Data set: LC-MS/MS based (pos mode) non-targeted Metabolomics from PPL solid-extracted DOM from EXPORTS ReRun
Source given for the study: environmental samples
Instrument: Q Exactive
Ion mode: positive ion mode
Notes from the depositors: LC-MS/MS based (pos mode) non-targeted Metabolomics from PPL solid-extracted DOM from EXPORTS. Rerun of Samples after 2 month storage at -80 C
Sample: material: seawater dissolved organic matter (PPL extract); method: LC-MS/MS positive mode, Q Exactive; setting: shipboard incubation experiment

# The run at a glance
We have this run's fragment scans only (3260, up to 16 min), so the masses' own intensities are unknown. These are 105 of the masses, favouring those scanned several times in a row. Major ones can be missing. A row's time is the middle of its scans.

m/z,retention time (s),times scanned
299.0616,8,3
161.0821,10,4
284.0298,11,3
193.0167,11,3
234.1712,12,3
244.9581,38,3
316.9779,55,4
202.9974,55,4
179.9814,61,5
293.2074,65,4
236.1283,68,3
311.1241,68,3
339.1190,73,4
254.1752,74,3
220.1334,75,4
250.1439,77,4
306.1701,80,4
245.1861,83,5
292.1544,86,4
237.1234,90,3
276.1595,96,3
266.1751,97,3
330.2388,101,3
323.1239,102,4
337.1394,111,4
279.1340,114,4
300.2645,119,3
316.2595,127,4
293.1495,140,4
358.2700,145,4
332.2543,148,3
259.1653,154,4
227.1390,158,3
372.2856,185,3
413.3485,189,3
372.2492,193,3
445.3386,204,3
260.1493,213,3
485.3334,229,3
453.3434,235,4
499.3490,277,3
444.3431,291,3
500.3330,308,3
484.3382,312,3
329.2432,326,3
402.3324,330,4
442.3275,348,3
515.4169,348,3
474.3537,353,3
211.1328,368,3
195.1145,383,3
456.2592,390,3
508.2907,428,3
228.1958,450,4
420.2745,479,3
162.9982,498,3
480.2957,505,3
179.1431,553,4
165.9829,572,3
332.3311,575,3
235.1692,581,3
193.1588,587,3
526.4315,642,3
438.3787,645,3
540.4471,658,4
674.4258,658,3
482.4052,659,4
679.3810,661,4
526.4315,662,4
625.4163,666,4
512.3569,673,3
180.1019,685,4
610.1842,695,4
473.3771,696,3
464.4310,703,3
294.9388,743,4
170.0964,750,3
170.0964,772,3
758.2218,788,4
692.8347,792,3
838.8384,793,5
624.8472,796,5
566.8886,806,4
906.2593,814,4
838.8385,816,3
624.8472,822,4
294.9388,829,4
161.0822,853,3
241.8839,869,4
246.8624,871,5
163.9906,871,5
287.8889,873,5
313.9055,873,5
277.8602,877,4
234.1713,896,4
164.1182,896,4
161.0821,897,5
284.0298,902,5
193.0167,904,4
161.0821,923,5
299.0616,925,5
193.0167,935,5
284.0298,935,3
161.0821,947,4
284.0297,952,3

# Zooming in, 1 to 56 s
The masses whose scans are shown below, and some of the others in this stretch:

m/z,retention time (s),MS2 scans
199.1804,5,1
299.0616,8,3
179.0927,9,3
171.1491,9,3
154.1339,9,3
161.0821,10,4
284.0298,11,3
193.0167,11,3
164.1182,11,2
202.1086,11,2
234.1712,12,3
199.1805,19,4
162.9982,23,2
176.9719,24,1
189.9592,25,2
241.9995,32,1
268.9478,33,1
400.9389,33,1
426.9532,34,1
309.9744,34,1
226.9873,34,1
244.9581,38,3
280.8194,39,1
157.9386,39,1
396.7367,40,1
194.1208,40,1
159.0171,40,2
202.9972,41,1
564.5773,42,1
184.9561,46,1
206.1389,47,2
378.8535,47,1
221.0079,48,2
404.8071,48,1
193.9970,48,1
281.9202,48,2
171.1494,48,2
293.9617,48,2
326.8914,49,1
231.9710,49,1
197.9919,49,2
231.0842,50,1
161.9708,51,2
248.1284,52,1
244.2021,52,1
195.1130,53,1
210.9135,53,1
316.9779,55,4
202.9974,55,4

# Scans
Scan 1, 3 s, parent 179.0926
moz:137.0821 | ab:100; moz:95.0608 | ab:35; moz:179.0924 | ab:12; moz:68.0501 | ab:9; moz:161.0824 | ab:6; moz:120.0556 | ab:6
Composition C8H11N4O+; not identified further. Confidence 1.00.
Assigned peaks:
  68.0501 C4H6N+ loss of C4H5N3O
  95.0608 C5H7N2+ loss of C3H4N2O
  120.0556 C6H6N3+ loss of C2H5NO
  137.0821 C6H9N4+ loss of C2H2O
  161.0824 C8H9N4+ loss of H2O
  179.0924 C8H11N4O+ (precursor)

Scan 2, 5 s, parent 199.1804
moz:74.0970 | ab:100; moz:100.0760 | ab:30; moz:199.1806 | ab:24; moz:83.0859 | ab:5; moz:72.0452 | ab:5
Likely formula C11H22N2O ([M+H]+, ion C11H23N2O+). Confidence 0.96. Likely class: Organic carbonic acids and derivatives.
Assigned peaks:
  72.0452 C3H6NO+ loss of C8H17N
  74.0970 C4H12N+ loss of C7H11NO
  83.0859 C6H11+ loss of C5H12N2O
  100.0760 C5H10NO+ loss of C6H13N
  199.1806 C11H23N2O+ (precursor)
Structure candidates for C11H22N2O [M+H]+, most likely first:
  20% 3-cyclohexyl-1,1-diethylurea, CCN(CC)C(=O)NC1CCCCC1
  80% none of these

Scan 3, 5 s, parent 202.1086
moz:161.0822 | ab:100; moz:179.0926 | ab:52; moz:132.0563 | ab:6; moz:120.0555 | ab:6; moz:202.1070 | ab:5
Composition C10H12N5+; not identified further. Confidence 1.00.
Assigned peaks:
  120.0555 C6H6N3+ loss of C4H6N2
  132.0563 C7H6N3+ loss of C3H6N2
  161.0822 C8H9N4+ loss of C2H3N
  202.1070 C10H12N5+ (precursor)

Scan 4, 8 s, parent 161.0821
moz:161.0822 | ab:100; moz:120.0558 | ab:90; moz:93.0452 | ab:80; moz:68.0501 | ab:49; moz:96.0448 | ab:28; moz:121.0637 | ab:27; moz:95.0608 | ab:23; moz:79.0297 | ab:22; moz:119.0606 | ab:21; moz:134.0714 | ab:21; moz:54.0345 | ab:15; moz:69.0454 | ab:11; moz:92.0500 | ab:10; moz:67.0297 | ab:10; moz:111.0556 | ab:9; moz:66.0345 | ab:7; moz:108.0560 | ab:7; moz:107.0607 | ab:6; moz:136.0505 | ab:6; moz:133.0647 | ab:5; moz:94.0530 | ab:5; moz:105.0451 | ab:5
Composition C8H9N4+; not identified further. Confidence 1.00.
Assigned peaks:
  54.0345 C3H4N+ loss of C5H5N3
  66.0345 C4H4N+ loss of C4H5N3
  67.0297 C3H3N2+ loss of C5H6N2
  68.0501 C4H6N+ loss of C4H3N3
  69.0454 C3H5N2+ loss of C5H4N2
  79.0297 C4H3N2+ loss of C4H6N2
  92.0500 C6H6N+ loss of C2H3N3
  93.0452 C5H5N2+ loss of C3H4N2
  95.0608 C5H7N2+ loss of C3H2N2
  105.0451 C6H5N2+ loss of C2H4N2
  107.0607 C6H7N2+ loss of C2H2N2
  108.0560 C5H6N3+ loss of C3H3N
  119.0606 C7H7N2+ loss of CH2N2
  120.0558 C6H6N3+ loss of C2H3N
  121.0637 C6H7N3+•
  134.0714 C7H8N3+ loss of HCN
  161.0822 C8H9N4+ (precursor)

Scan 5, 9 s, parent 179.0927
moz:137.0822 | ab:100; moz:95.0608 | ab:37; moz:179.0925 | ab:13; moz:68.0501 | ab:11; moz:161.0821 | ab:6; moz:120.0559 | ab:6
Composition C8H11N4O+; not identified further. Confidence 1.00.
Assigned peaks:
  68.0501 C4H6N+ loss of C4H5N3O
  95.0608 C5H7N2+ loss of C3H4N2O
  120.0559 C6H6N3+ loss of C2H5NO
  137.0822 C6H9N4+ loss of C2H2O
  161.0821 C8H9N4+ loss of H2O
  179.0925 C8H11N4O+ (precursor)

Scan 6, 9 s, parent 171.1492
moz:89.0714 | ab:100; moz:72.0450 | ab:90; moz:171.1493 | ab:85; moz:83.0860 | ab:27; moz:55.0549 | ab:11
Likely formula C9H18N2O ([M+H]+, ion C9H19N2O+). Confidence 0.91.
Assigned peaks:
  55.0549 C4H7+ loss of C5H12N2O
  72.0450 C3H6NO+ loss of C6H13N
  83.0860 C6H11+ loss of C3H8N2O
  89.0714 C3H9N2O+ loss of C6H10
  171.1493 C9H19N2O+ (precursor)
Structure candidates for C9H18N2O [M+H]+, most likely first:
  14% 3-Cyclohexyl-1,1-dimethylurea, CN(C)C(=O)NC1CCCCC1
  86% none of these

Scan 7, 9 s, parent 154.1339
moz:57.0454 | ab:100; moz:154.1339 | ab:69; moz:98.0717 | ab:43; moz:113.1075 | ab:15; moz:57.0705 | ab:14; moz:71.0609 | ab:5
Likely formula C8H15N3 ([M+H]+, ion C8H16N3+). Confidence 0.91.
Assigned peaks:
  57.0454 C2H5N2+ loss of C6H11N
  57.0705 C4H9+ loss of C4H7N3
  71.0609 C3H7N2+ loss of C5H9N
  98.0717 C4H8N3+ loss of C4H8
  113.1075 C6H13N2+ loss of C2H3N
  154.1339 C8H16N3+ (precursor)

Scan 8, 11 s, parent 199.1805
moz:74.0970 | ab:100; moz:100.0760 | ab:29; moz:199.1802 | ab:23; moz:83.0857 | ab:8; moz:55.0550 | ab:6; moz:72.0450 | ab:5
Likely formula C11H22N2O ([M+H]+, ion C11H23N2O+). Confidence 0.96. Likely class: Organic carbonic acids and derivatives.
Assigned peaks:
  55.0550 C4H7+ loss of C7H16N2O
  72.0450 C3H6NO+ loss of C8H17N
  74.0970 C4H12N+ loss of C7H11NO
  83.0857 C6H11+ loss of C5H12N2O
  100.0760 C5H10NO+ loss of C6H13N
  199.1802 C11H23N2O+ (precursor)
Structure candidates for C11H22N2O [M+H]+, most likely first:
  20% 3-cyclohexyl-1,1-diethylurea, CCN(CC)C(=O)NC1CCCCC1
  80% none of these

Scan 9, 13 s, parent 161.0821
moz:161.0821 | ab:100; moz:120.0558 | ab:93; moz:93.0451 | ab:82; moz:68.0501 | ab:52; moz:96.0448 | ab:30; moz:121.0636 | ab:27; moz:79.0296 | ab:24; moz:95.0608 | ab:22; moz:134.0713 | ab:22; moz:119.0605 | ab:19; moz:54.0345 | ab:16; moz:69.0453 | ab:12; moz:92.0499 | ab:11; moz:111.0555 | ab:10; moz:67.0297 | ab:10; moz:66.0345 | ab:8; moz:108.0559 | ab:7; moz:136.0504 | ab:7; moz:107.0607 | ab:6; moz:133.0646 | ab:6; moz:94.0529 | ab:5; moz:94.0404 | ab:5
Composition C8H9N4+; not identified further. Confidence 1.00.
Assigned peaks:
  54.0345 C3H4N+ loss of C5H5N3
  66.0345 C4H4N+ loss of C4H5N3
  67.0297 C3H3N2+ loss of C5H6N2
  68.0501 C4H6N+ loss of C4H3N3
  69.0453 C3H5N2+ loss of C5H4N2
  79.0296 C4H3N2+ loss of C4H6N2
  92.0499 C6H6N+ loss of C2H3N3
  93.0451 C5H5N2+ loss of C3H4N2
  94.0404 C4H4N3+ loss of C4H5N
  95.0608 C5H7N2+ loss of C3H2N2
  107.0607 C6H7N2+ loss of C2H2N2
  108.0559 C5H6N3+ loss of C3H3N
  119.0605 C7H7N2+ loss of CH2N2
  120.0558 C6H6N3+ loss of C2H3N
  121.0636 C6H7N3+•
  134.0713 C7H8N3+ loss of HCN
  161.0821 C8H9N4+ (precursor)

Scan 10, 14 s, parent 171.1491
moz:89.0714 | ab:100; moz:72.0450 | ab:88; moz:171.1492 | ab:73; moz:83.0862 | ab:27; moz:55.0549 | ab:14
Likely formula C9H18N2O ([M+H]+, ion C9H19N2O+). Confidence 0.91.
Assigned peaks:
  55.0549 C4H7+ loss of C5H12N2O
  72.0450 C3H6NO+ loss of C6H13N
  83.0862 C6H11+ loss of C3H8N2O
  89.0714 C3H9N2O+ loss of C6H10
  171.1492 C9H19N2O+ (precursor)
Structure candidates for C9H18N2O [M+H]+, most likely first:
  14% 3-Cyclohexyl-1,1-dimethylurea, CN(C)C(=O)NC1CCCCC1
  86% none of these

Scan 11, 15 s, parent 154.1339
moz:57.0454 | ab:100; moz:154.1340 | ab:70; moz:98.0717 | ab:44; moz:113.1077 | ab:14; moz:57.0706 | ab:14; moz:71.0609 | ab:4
Likely formula C8H15N3 ([M+H]+, ion C8H16N3+). Confidence 0.90.
Assigned peaks:
  57.0454 C2H5N2+ loss of C6H11N
  57.0706 C4H9+ loss of C4H7N3
  71.0609 C3H7N2+ loss of C5H9N
  98.0717 C4H8N3+ loss of C4H8
  113.1077 C6H13N2+ loss of C2H3N
  154.1340 C8H16N3+ (precursor)

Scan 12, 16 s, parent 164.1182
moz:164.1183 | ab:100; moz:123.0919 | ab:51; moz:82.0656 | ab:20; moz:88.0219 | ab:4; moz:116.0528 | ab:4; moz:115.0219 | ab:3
Composition C9H14N3+; not identified further. Confidence 1.00.
Assigned peaks:
  82.0656 C5H8N+ loss of C4H6N2
  123.0919 C7H11N2+ loss of C2H3N
  164.1183 C9H14N3+ (precursor)

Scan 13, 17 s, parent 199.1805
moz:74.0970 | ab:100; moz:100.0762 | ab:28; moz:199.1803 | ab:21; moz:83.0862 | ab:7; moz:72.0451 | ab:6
Likely formula C11H22N2O ([M+H]+, ion C11H23N2O+). Confidence 0.96. Likely class: Organic carbonic acids and derivatives.
Assigned peaks:
  72.0451 C3H6NO+ loss of C8H17N
  74.0970 C4H12N+ loss of C7H11NO
  83.0862 C6H11+ loss of C5H12N2O
  100.0762 C5H10NO+ loss of C6H13N
  199.1803 C11H23N2O+ (precursor)
Structure candidates for C11H22N2O [M+H]+, most likely first:
  20% 3-cyclohexyl-1,1-diethylurea, CCN(CC)C(=O)NC1CCCCC1
  80% none of these

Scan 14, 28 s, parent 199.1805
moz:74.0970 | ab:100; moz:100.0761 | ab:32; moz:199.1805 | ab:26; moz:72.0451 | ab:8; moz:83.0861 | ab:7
Likely formula C11H22N2O ([M+H]+, ion C11H23N2O+). Confidence 0.96. Likely class: Organic carbonic acids and derivatives.
Assigned peaks:
  72.0451 C3H6NO+ loss of C8H17N
  74.0970 C4H12N+ loss of C7H11NO
  83.0861 C6H11+ loss of C5H12N2O
  100.0761 C5H10NO+ loss of C6H13N
  199.1805 C11H23N2O+ (precursor)
Structure candidates for C11H22N2O [M+H]+, most likely first:
  20% 3-cyclohexyl-1,1-diethylurea, CCN(CC)C(=O)NC1CCCCC1
  80% none of these

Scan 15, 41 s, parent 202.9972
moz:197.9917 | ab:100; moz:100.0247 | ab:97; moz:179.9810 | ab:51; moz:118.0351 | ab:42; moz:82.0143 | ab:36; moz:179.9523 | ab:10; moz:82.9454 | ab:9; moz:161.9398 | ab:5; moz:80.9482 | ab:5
Reads as magnesium adduct ion (MgC4H7N2O4S+). Confidence 0.50.

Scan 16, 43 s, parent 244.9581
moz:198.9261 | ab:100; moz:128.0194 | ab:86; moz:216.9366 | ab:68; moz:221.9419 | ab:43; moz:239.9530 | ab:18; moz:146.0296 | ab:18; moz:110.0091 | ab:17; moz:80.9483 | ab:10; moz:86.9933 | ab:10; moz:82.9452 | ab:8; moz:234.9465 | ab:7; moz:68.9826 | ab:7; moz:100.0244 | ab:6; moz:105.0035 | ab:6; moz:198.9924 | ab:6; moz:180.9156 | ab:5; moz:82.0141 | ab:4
Likely inorganic or metal-containing ion. Confidence 0.80.

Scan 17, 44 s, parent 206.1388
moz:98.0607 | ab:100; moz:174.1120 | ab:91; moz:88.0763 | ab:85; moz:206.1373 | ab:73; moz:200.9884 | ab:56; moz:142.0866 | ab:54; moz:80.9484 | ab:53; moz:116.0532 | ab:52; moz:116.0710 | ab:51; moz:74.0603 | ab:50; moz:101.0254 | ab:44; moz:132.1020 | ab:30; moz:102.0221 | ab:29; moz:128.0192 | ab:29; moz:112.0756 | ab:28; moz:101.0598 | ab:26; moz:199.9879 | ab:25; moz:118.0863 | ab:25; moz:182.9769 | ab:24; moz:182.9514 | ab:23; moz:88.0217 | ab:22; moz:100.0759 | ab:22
Likely formula C9H19NO4 ([M+H]+, ion C9H20NO4+). This scan alone may not settle the call. Confidence 0.74.
Assigned peaks:
  74.0603 C3H8NO+ loss of C6H12O3
  88.0763 C4H10NO+ loss of C5H10O3
  98.0607 C5H8NO+
  100.0759 C5H10NO+ loss of C4H10O3
  101.0598 C5H9O2+ loss of C4H11NO2
  112.0756 C6H10NO+
  116.0710 C5H10NO2+ loss of C4H10O2
  118.0863 C5H12NO2+ loss of C4H8O2
  132.1020 C6H14NO2+ loss of C3H6O2
  142.0866 C7H12NO2+
  174.1120 C8H16NO3+ loss of CH4O
  206.1373 C9H20NO4+ (precursor)
Structure candidates for C9H19NO4 [M+H]+, most likely first:
  34% 4-(dimethylamino)-2-methoxy-6-methyloxane-3,5-diol, COC1OC(C)C(O)C(N(C)C)C1O
  5% 5-(dimethylamino)-2-methoxy-6-methyloxane-3,4-diol, COC1OC(C)C(N(C)C)C(O)C1O
  61% none of these

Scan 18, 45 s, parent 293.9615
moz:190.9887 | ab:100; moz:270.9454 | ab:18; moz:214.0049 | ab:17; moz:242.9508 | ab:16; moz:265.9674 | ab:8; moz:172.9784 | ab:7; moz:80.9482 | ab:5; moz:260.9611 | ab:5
Likely inorganic or metal-containing ion. Confidence 0.80.

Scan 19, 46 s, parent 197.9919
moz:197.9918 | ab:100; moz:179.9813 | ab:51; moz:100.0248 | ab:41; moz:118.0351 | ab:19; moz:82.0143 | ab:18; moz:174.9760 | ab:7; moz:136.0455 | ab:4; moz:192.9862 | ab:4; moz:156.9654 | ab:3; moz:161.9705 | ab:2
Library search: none. Formula: undetermined. Losses from the precursor: H2O to 179.9813, SO3 to 118.0351.

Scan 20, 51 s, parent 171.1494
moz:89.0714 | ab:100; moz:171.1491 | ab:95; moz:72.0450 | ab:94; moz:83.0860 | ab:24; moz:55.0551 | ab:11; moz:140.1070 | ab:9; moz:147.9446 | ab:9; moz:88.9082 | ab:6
Likely formula C9H18N2O ([M+H]+, ion C9H19N2O+). Confidence 0.88.
Assigned peaks:
  55.0551 C4H7+ loss of C5H12N2O
  72.0450 C3H6NO+ loss of C6H13N
  83.0860 C6H11+ loss of C3H8N2O
  89.0714 C3H9N2O+ loss of C6H10
  140.1070 C8H14NO+ loss of CH5N
  171.1491 C9H19N2O+ (precursor)
Structure candidates for C9H18N2O [M+H]+, most likely first:
  14% 3-Cyclohexyl-1,1-dimethylurea, CN(C)C(=O)NC1CCCCC1
  86% none of these

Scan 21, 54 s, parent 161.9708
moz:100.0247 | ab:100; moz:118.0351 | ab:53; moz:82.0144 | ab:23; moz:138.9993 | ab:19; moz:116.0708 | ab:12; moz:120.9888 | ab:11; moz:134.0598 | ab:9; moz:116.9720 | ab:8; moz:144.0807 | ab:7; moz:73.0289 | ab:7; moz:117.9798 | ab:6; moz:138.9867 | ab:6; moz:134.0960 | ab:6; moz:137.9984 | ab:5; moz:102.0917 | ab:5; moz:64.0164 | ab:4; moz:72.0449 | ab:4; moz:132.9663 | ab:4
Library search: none. Formula: undetermined. Losses from the precursor: SO3 to 82.0144.

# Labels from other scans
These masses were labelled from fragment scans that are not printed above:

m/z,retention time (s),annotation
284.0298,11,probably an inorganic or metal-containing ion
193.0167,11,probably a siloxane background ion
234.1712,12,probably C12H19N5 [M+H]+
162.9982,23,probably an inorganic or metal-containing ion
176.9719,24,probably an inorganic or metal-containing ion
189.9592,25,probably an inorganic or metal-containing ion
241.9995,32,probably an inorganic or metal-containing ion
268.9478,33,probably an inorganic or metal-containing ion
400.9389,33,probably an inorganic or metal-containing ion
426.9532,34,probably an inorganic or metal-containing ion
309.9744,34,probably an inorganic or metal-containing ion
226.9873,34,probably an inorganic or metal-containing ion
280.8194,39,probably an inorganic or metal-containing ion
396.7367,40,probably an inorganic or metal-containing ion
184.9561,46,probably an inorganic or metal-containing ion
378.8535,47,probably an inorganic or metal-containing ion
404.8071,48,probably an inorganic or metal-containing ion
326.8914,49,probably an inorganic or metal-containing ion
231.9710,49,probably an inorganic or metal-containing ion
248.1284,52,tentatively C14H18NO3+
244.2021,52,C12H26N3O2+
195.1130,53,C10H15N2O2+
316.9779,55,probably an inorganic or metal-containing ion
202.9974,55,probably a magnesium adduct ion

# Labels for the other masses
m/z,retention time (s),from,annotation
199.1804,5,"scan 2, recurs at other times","probably C11H22N2O [M+H]+ (perhaps background, or a peak's tail)"
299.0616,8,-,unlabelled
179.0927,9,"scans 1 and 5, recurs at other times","C8H11N4O+ (perhaps background, or a peak's tail)"
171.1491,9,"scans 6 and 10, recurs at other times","probably C9H18N2O [M+H]+ (perhaps background, or a peak's tail)"
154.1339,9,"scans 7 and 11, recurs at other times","probably C8H15N3 [M+H]+ (perhaps background, or a peak's tail)"
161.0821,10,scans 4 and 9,C8H9N4+
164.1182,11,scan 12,C9H14N3+
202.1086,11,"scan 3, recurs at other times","C10H12N5+ (perhaps background, or a peak's tail)"
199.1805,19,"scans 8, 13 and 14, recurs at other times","probably C11H22N2O [M+H]+ (perhaps background, or a peak's tail)"
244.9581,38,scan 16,probably an inorganic or metal-containing ion
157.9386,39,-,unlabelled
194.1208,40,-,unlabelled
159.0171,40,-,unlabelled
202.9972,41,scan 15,probably a magnesium adduct ion
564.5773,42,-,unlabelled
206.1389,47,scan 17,probably C9H19NO4 [M+H]+
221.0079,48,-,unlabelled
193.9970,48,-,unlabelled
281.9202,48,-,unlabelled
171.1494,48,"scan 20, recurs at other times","probably C9H18N2O [M+H]+ (perhaps background, or a peak's tail)"
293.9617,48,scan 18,probably an inorganic or metal-containing ion
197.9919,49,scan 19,unlabelled
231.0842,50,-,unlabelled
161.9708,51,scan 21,unlabelled
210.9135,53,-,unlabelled